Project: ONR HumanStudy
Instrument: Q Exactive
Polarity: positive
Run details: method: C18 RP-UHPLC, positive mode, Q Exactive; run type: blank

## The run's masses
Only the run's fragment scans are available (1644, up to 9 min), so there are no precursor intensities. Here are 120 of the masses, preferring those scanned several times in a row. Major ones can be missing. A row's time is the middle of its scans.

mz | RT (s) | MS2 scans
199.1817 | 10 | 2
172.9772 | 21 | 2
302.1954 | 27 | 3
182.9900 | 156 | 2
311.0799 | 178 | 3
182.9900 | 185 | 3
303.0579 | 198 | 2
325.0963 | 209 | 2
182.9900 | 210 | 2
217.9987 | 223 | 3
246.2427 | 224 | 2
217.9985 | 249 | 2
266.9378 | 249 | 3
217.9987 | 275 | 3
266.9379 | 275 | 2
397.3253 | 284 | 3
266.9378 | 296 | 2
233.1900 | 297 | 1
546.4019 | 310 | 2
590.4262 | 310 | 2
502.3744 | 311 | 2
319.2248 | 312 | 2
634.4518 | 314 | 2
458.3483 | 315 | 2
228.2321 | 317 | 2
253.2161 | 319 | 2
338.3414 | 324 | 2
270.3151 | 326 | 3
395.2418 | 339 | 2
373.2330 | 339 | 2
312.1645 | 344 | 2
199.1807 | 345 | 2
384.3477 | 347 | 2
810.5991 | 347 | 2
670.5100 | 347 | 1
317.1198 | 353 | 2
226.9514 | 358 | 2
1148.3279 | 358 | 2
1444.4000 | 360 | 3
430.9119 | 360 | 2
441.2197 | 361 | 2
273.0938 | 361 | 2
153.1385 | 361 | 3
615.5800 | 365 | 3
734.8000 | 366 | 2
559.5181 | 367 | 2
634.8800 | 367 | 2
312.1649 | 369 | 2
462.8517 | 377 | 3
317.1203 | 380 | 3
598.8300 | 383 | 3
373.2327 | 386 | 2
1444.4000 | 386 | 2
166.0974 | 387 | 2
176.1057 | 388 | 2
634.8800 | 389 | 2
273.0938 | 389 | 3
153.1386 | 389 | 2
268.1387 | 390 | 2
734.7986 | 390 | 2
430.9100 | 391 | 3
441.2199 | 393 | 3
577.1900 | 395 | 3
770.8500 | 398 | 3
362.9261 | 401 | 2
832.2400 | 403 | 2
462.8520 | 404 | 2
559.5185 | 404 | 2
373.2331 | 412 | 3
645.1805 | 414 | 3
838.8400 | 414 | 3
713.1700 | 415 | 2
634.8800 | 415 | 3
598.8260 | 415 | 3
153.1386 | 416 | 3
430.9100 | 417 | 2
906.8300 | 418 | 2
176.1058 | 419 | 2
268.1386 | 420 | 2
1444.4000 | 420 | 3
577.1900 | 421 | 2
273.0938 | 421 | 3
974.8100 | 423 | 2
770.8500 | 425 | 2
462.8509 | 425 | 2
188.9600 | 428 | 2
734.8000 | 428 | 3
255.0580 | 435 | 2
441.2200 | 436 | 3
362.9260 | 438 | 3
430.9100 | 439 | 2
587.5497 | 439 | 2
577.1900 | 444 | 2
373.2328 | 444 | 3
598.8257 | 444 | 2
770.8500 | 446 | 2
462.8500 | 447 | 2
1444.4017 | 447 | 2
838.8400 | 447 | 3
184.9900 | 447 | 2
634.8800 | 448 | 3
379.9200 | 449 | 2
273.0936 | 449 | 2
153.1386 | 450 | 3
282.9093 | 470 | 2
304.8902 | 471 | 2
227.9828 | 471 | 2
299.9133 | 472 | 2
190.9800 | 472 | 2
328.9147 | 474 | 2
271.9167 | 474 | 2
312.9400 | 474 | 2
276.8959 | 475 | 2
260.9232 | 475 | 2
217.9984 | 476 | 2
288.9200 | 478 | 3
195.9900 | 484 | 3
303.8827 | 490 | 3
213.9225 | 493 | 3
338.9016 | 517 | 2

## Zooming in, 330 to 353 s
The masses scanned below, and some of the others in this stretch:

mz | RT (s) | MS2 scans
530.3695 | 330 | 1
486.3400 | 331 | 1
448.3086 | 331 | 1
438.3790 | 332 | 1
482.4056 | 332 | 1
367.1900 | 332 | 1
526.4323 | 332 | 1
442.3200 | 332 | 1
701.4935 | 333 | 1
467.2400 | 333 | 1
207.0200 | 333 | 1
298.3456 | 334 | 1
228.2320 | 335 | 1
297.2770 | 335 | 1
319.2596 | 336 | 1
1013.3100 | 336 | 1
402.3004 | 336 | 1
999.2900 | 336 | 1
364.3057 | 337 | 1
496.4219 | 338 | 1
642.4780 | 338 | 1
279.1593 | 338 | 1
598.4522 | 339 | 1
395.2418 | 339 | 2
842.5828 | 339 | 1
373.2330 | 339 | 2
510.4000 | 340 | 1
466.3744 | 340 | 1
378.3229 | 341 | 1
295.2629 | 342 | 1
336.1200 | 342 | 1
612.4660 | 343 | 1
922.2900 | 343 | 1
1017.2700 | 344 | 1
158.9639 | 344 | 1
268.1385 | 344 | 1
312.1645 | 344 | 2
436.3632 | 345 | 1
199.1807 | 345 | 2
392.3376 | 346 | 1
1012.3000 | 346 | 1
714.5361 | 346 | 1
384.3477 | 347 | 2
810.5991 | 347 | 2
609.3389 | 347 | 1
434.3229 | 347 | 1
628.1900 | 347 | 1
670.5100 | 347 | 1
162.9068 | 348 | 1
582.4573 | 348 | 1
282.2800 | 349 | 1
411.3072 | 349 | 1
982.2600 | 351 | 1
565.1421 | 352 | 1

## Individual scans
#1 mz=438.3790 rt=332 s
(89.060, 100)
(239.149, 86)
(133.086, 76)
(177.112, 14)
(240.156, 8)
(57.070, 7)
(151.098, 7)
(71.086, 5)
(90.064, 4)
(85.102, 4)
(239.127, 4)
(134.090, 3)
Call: Likely formula C23H48O6 ([M+NH4]+, ion C23H52NO6+). Confidence 0.88. Class: Organooxygen compounds.
Structure candidates for C23H48O6 [M+NH4]+, most likely first: 2-[2-[2-[2-(2-tridecoxyethoxy)ethoxy]ethoxy]ethoxy]ethanol, CCCCCCCCCCCCCOCCOCCOCCOCCOCCO: 0.20 | CCCCCCCCCCCC(C)OCCOCCOCCOCCOCCO (in silico): 0.11 | something else: 0.69
Peaks: 57.070 C4H9+ | 71.086 C5H11+ | 85.102 C6H13+ | 239.149 C10H23O6+

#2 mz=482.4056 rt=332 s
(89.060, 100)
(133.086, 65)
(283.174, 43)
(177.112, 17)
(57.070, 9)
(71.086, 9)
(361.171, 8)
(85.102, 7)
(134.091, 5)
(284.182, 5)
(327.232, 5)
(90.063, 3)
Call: Likely formula C25H52O7 ([M+NH4]+, ion C25H56NO7+). Confidence 0.86. Class: Organooxygen compounds.
Structure candidates for C25H52O7 [M+NH4]+, most likely first: CCCCCCCCCCCCCOCCOCCOCCOCCOCCOCCO: 0.27 | CCCCCCCCCCCC(C)OCCOCCOCCOCCOCCOCCO (in silico): 0.08 | something else: 0.65
Peaks: 57.070 C4H9+ | 71.086 C5H11+ | 85.102 C6H13+ | 283.174 C12H27O7+

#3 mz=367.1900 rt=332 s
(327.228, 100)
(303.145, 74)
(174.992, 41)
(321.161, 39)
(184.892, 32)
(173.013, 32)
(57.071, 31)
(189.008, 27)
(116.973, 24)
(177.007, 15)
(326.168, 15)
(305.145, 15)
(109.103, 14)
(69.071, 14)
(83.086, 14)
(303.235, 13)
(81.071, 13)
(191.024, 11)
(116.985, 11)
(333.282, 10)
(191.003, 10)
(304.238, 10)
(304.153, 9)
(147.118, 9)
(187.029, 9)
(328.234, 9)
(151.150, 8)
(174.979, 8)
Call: Not annotated.

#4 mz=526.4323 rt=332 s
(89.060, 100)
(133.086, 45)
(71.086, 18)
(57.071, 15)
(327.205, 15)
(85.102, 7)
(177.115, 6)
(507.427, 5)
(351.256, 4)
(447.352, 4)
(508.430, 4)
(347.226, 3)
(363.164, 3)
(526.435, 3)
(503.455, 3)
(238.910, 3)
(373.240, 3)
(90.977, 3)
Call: Tentatively CCCCCCCCCCCCCOCCOCCOCCOCCOCCOCCOCCO or a related isomer (C27H56O8, [M+NH4]+). Confidence 0.68.
Peaks: 57.071 C4H9+ | 71.086 C5H11+ | 85.102 C6H13+ | 526.435 C27H60NO8+ precursor

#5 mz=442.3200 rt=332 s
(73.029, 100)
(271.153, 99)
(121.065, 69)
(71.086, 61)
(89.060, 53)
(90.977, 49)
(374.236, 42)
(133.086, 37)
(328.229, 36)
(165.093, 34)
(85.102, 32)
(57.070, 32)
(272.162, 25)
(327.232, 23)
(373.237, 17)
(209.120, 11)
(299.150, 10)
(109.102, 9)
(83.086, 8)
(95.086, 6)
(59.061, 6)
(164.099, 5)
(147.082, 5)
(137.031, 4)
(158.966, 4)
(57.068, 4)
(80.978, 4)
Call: Ion formula C24H44NO6+; adduct and structure open. Confidence 0.90.
Peaks: 57.070 C4H9+ | 71.086 C5H11+ | 73.029 C3H5O2+ | 83.086 C6H11+ | 85.102 C6H13+ | 95.086 C7H11+ | 109.102 C8H13+ | 121.065 C8H9O+ | 271.153 C14H23O5+ | 299.150 C15H23O6+ | 327.232 C22H31O2+ | 328.229 C21H30NO2+

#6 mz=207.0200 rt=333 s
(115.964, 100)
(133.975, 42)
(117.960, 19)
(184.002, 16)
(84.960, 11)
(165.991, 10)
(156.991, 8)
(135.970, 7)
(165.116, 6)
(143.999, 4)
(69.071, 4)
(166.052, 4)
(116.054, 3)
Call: Reads as inorganic or metal-containing ion. A better scan would help confirm this. Confidence 0.71.

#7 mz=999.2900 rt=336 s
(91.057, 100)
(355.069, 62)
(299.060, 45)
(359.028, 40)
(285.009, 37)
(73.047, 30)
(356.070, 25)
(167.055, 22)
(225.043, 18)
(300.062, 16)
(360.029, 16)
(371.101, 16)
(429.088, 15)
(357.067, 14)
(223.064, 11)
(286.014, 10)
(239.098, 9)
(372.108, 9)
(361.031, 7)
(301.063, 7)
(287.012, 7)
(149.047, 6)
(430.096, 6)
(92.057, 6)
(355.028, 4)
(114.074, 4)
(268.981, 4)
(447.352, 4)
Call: Reads as siloxane background ion. Confidence 0.95.

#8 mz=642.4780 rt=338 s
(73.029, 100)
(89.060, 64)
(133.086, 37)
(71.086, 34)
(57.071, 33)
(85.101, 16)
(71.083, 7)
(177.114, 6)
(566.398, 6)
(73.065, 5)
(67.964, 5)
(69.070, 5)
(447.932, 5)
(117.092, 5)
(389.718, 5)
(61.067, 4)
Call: Likely formula C32H64O11 ([M+NH4]+, ion C32H68NO11+). Confidence 0.95.
Structure candidates for C32H64O11 [M+NH4]+, most likely first: CCCCCCCCCCCCCOCCOCCOCCOCCOCCOCCOCCOCCOCCOC=O (in silico): 0.05 | CCCCCCCCCCCCCC(=O)OCCOCCOCCOCCOCCOCCOCCOCCOCCO: 0.04 | CCCCCCCCCCCCOCCOCCOCCOCCOCCOCCOCCOCCOCCOC(C)=O: 0.04 | something else: 0.87
Peaks: 57.071 C4H9+ | 69.070 C5H9+ | 71.086 C5H11+ | 73.029 C3H5O2+ | 73.065 C4H9O+ | 85.101 C6H13+ | 89.060 C4H9O2+ | 117.092 C6H13O2+ | 133.086 C6H13O3+

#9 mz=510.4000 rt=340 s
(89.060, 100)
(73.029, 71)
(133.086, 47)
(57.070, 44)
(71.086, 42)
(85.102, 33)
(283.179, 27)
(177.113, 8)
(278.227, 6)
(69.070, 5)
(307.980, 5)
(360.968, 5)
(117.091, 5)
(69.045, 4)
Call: Likely formula C26H52O8 ([M+NH4]+, ion C26H56NO8+). Confidence 0.97. Class: Carboxylic acids and derivatives.
Structure candidates for C26H52O8 [M+NH4]+, most likely first: CCCCCCCCCCCCCOCCOCCOCCOCCOCCOCCOC=O (in silico): 0.05 | CCCCCCCCCCCCCC(=O)OCCOCCOCCOCCOCCOCCO: 0.05 | something else: 0.90
Peaks: 57.070 C4H9+ | 69.070 C5H9+ | 71.086 C5H11+ | 73.029 C3H5O2+ | 85.102 C6H13+ | 89.060 C4H9O2+ | 117.091 C6H13O2+ | 133.086 C6H13O3+ | 177.113 C8H17O4+

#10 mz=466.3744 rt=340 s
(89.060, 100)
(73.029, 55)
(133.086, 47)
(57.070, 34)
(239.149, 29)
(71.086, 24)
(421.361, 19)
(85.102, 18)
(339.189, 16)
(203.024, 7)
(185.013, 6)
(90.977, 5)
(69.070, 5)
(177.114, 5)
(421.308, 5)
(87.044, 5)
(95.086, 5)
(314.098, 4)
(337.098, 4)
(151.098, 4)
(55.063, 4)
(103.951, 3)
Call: Likely formula C24H48O7 ([M+NH4]+, ion C24H52NO7+). A better scan would help confirm this. Confidence 0.92.
Structure candidates for C24H48O7 [M+NH4]+, most likely first: CCCCCCCCCCCCCC(=O)OCCOCCOCCOCCOCCO: 0.31 | something else: 0.69
Peaks: 57.070 C4H9+ | 69.070 C5H9+ | 71.086 C5H11+ | 73.029 C3H5O2+ | 85.102 C6H13+ | 87.044 C4H7O2+ | 95.086 C7H11+ | 239.149 C10H23O6+

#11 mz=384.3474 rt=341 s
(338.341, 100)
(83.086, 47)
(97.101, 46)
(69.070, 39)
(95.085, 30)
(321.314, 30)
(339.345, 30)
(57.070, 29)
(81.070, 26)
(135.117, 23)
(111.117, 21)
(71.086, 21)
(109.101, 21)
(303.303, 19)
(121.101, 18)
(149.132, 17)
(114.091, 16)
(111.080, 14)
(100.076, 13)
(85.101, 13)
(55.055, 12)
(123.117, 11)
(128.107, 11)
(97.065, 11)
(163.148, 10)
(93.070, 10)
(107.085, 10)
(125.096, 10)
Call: Likely formula C23H45NO3 ([M+H]+, ion C23H46NO3+). Confidence 0.98.
Peaks: 55.055 C4H7+ | 57.070 C4H9+ | 69.070 C5H9+ | 71.086 C5H11+ | 81.070 C6H9+ | 83.086 C6H11+ | 85.101 C6H13+ | 93.070 C7H9+ | 95.085 C7H11+ | 97.065 C6H9O+ | 97.101 C7H13+ | 100.076 C5H10NO+ | 107.085 C8H11+ | 109.101 C8H13+ | 111.080 C7H11O+ | 111.117 C8H15+ | 114.091 C6H12NO+ | 121.101 C9H13+ | 123.117 C9H15+ | 125.096 C8H13O+ | 128.107 C7H14NO+ | 135.117 C10H15+ | 149.132 C11H17+ | 163.148 C12H19+ | 303.303 C22H39+ | 321.314 C22H41O+ (CH5NO2 lost) | 338.341 C22H44NO+ (CH2O2 lost)

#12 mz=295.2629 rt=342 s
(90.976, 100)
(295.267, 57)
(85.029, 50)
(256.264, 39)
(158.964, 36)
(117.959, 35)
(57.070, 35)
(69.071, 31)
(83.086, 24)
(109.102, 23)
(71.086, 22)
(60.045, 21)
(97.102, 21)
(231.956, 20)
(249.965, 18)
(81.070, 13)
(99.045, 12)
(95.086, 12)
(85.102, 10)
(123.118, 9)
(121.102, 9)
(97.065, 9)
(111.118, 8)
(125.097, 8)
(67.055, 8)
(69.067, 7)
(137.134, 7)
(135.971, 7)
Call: No annotation.

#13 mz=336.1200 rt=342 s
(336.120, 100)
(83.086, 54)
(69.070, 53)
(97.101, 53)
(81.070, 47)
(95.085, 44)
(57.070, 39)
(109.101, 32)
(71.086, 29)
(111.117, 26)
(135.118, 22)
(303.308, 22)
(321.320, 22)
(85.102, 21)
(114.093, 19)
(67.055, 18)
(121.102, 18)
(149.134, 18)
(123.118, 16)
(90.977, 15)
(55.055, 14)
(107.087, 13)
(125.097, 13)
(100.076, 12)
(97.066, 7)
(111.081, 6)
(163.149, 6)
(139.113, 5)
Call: Ion formula C18H19NNaO4+; adduct and structure open. Confidence 0.95. Class: Coumarins and derivatives. This ion alone may not settle the call.
Peaks: 55.055 C4H7+ | 57.070 C4H9+ | 67.055 C5H7+ | 69.070 C5H9+ | 71.086 C5H11+ | 81.070 C6H9+ | 83.086 C6H11+ | 85.102 C6H13+ | 95.085 C7H11+ | 97.066 C6H9O+ | 97.101 C7H13+ | 100.076 C5H10NO+ | 107.087 C8H11+ | 109.101 C8H13+ | 111.081 C7H11O+ | 111.117 C8H15+ | 114.093 C6H12NO+ | 121.102 C9H13+ | 123.118 C9H15+ | 125.097 C8H13O+ | 336.120 C18H19NNaO4+ precursor

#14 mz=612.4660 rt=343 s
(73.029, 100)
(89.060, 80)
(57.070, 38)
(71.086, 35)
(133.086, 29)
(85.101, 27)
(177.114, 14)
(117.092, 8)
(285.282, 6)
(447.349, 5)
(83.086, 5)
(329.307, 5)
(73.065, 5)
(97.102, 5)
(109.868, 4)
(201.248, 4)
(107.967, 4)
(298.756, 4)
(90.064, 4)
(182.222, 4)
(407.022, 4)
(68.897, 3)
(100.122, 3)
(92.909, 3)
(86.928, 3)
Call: Likely formula C31H62O10 ([M+NH4]+, ion C31H66NO10+). Confidence 0.96.
Peaks: 57.070 C4H9+ | 71.086 C5H11+ | 73.029 C3H5O2+ | 73.065 C4H9O+ | 83.086 C6H11+ | 85.101 C6H13+ | 89.060 C4H9O2+ | 97.102 C7H13+ | 117.092 C6H13O2+ | 133.086 C6H13O3+

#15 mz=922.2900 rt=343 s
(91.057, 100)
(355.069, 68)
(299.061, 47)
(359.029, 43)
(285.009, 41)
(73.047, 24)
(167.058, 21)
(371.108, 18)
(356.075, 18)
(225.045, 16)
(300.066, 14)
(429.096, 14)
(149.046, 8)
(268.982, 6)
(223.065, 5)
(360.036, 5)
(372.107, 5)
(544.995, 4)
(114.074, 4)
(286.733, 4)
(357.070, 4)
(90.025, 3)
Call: Reads as siloxane background ion. Confidence 0.95.

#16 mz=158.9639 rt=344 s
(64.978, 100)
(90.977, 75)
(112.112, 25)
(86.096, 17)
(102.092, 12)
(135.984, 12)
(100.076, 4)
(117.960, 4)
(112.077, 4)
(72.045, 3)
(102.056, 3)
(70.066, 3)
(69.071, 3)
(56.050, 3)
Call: Reads as salt cluster ion. A better scan would help confirm this. Confidence 0.76.

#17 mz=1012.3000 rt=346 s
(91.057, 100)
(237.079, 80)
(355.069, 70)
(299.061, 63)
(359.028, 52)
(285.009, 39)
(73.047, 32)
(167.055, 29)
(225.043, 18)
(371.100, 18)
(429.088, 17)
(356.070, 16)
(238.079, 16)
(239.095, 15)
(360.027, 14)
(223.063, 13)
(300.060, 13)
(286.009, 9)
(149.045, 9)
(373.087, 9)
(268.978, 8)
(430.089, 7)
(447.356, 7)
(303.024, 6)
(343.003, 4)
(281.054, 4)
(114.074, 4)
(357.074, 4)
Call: Reads as siloxane background ion. Confidence 0.95.

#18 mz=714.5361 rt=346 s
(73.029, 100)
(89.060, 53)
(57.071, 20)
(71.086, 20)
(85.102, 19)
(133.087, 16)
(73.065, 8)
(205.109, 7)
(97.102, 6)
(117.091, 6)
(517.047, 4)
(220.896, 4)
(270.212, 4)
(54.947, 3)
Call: Likely formula C36H72O12 ([M+NH4]+, ion C36H76NO12+). Confidence 0.96.
Peaks: 57.071 C4H9+ | 71.086 C5H11+ | 73.029 C3H5O2+ | 73.065 C4H9O+ | 85.102 C6H13+ | 89.060 C4H9O2+ | 97.102 C7H13+ | 117.091 C6H13O2+ | 133.087 C6H13O3+

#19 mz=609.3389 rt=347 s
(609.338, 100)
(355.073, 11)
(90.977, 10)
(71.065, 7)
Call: Reads as siloxane background ion. A better scan would help confirm this. Confidence 0.93.

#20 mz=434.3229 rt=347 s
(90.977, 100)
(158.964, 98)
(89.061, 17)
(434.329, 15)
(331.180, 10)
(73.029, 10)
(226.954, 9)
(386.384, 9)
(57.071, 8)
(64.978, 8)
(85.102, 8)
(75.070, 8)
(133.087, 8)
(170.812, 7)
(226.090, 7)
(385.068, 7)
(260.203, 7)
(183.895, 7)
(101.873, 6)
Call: No confident match or formula.

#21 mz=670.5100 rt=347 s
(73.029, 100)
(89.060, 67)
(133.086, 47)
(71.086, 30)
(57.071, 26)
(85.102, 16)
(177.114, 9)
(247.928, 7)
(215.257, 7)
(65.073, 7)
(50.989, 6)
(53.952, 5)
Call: Likely formula C34H68O11 ([M+NH4]+, ion C34H72NO11+). Confidence 0.76.
Peaks: 57.071 C4H9+ | 71.086 C5H11+ | 73.029 C3H5O2+ | 85.102 C6H13+ | 89.060 C4H9O2+ | 133.086 C6H13O3+

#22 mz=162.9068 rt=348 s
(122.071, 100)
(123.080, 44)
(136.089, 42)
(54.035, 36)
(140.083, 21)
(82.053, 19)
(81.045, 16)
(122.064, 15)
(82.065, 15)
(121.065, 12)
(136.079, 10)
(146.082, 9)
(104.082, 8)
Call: No annotation.

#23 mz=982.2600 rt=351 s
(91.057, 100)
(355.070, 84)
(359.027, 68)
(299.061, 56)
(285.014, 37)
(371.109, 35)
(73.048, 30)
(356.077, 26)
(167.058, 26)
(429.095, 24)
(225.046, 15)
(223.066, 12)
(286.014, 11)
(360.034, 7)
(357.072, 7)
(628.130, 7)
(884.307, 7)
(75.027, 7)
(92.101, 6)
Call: Reads as siloxane background ion. Confidence 0.95.

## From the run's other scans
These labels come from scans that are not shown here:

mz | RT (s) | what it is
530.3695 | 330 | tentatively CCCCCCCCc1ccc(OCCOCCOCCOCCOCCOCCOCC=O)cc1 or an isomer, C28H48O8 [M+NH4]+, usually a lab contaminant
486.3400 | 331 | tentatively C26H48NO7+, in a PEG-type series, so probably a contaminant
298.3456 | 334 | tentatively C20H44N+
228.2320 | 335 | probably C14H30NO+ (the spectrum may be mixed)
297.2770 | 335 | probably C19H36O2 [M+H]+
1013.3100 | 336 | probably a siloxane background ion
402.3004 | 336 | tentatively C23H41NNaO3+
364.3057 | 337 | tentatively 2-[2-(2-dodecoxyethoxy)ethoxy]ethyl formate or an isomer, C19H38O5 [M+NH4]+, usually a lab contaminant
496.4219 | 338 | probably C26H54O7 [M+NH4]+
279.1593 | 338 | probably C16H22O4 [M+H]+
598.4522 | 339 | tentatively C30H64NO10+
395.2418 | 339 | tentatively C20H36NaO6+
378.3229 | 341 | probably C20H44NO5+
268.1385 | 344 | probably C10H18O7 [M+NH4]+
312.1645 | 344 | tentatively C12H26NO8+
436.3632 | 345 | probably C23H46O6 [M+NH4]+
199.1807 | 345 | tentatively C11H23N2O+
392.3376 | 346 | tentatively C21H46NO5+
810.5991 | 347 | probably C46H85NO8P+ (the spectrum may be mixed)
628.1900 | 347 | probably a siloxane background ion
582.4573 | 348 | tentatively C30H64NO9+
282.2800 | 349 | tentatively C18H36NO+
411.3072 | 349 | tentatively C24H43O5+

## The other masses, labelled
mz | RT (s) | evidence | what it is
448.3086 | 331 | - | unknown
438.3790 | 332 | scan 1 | probably C23H48O6 [M+NH4]+
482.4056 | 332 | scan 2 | probably C25H52O7 [M+NH4]+
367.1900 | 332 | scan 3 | unknown
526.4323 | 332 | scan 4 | tentatively CCCCCCCCCCCCCOCCOCCOCCOCCOCCOCCOCCO or an isomer, C27H56O8 [M+NH4]+, usually a lab contaminant
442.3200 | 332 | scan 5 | C24H44NO6+
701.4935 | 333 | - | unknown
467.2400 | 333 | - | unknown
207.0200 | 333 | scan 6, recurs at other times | probably an inorganic or metal-containing ion (perhaps background, or a peak's tail)
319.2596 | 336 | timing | probably [M+Na]+ of the molecule that gives 297.2770 (C19H36O2)
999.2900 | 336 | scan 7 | probably a siloxane background ion
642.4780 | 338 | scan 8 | probably C32H64O11 [M+NH4]+
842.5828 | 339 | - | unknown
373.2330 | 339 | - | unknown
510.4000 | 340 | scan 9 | probably C26H52O8 [M+NH4]+
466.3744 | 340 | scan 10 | probably C24H48O7 [M+NH4]+
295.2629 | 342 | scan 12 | unknown
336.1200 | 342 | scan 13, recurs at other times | probably C18H19NNaO4+ (perhaps background, or a peak's tail)
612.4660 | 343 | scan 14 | probably C31H62O10 [M+NH4]+
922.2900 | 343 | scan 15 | probably a siloxane background ion
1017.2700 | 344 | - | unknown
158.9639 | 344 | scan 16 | probably a salt cluster ion
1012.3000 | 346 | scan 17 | probably a siloxane background ion
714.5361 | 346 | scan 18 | probably C36H72O12 [M+NH4]+
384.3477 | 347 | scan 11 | probably C23H45NO3 [M+H]+
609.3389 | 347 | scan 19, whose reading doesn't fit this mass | unknown
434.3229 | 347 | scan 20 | unknown
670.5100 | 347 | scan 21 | probably C34H68O11 [M+NH4]+
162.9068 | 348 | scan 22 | unknown
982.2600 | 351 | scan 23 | probably a siloxane background ion
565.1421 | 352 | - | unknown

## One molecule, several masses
- At 335 s, 2 masses probably come from one molecule, C19H36O2: 297.2770 [M+H]+ and 319.2596 [M+Na]+.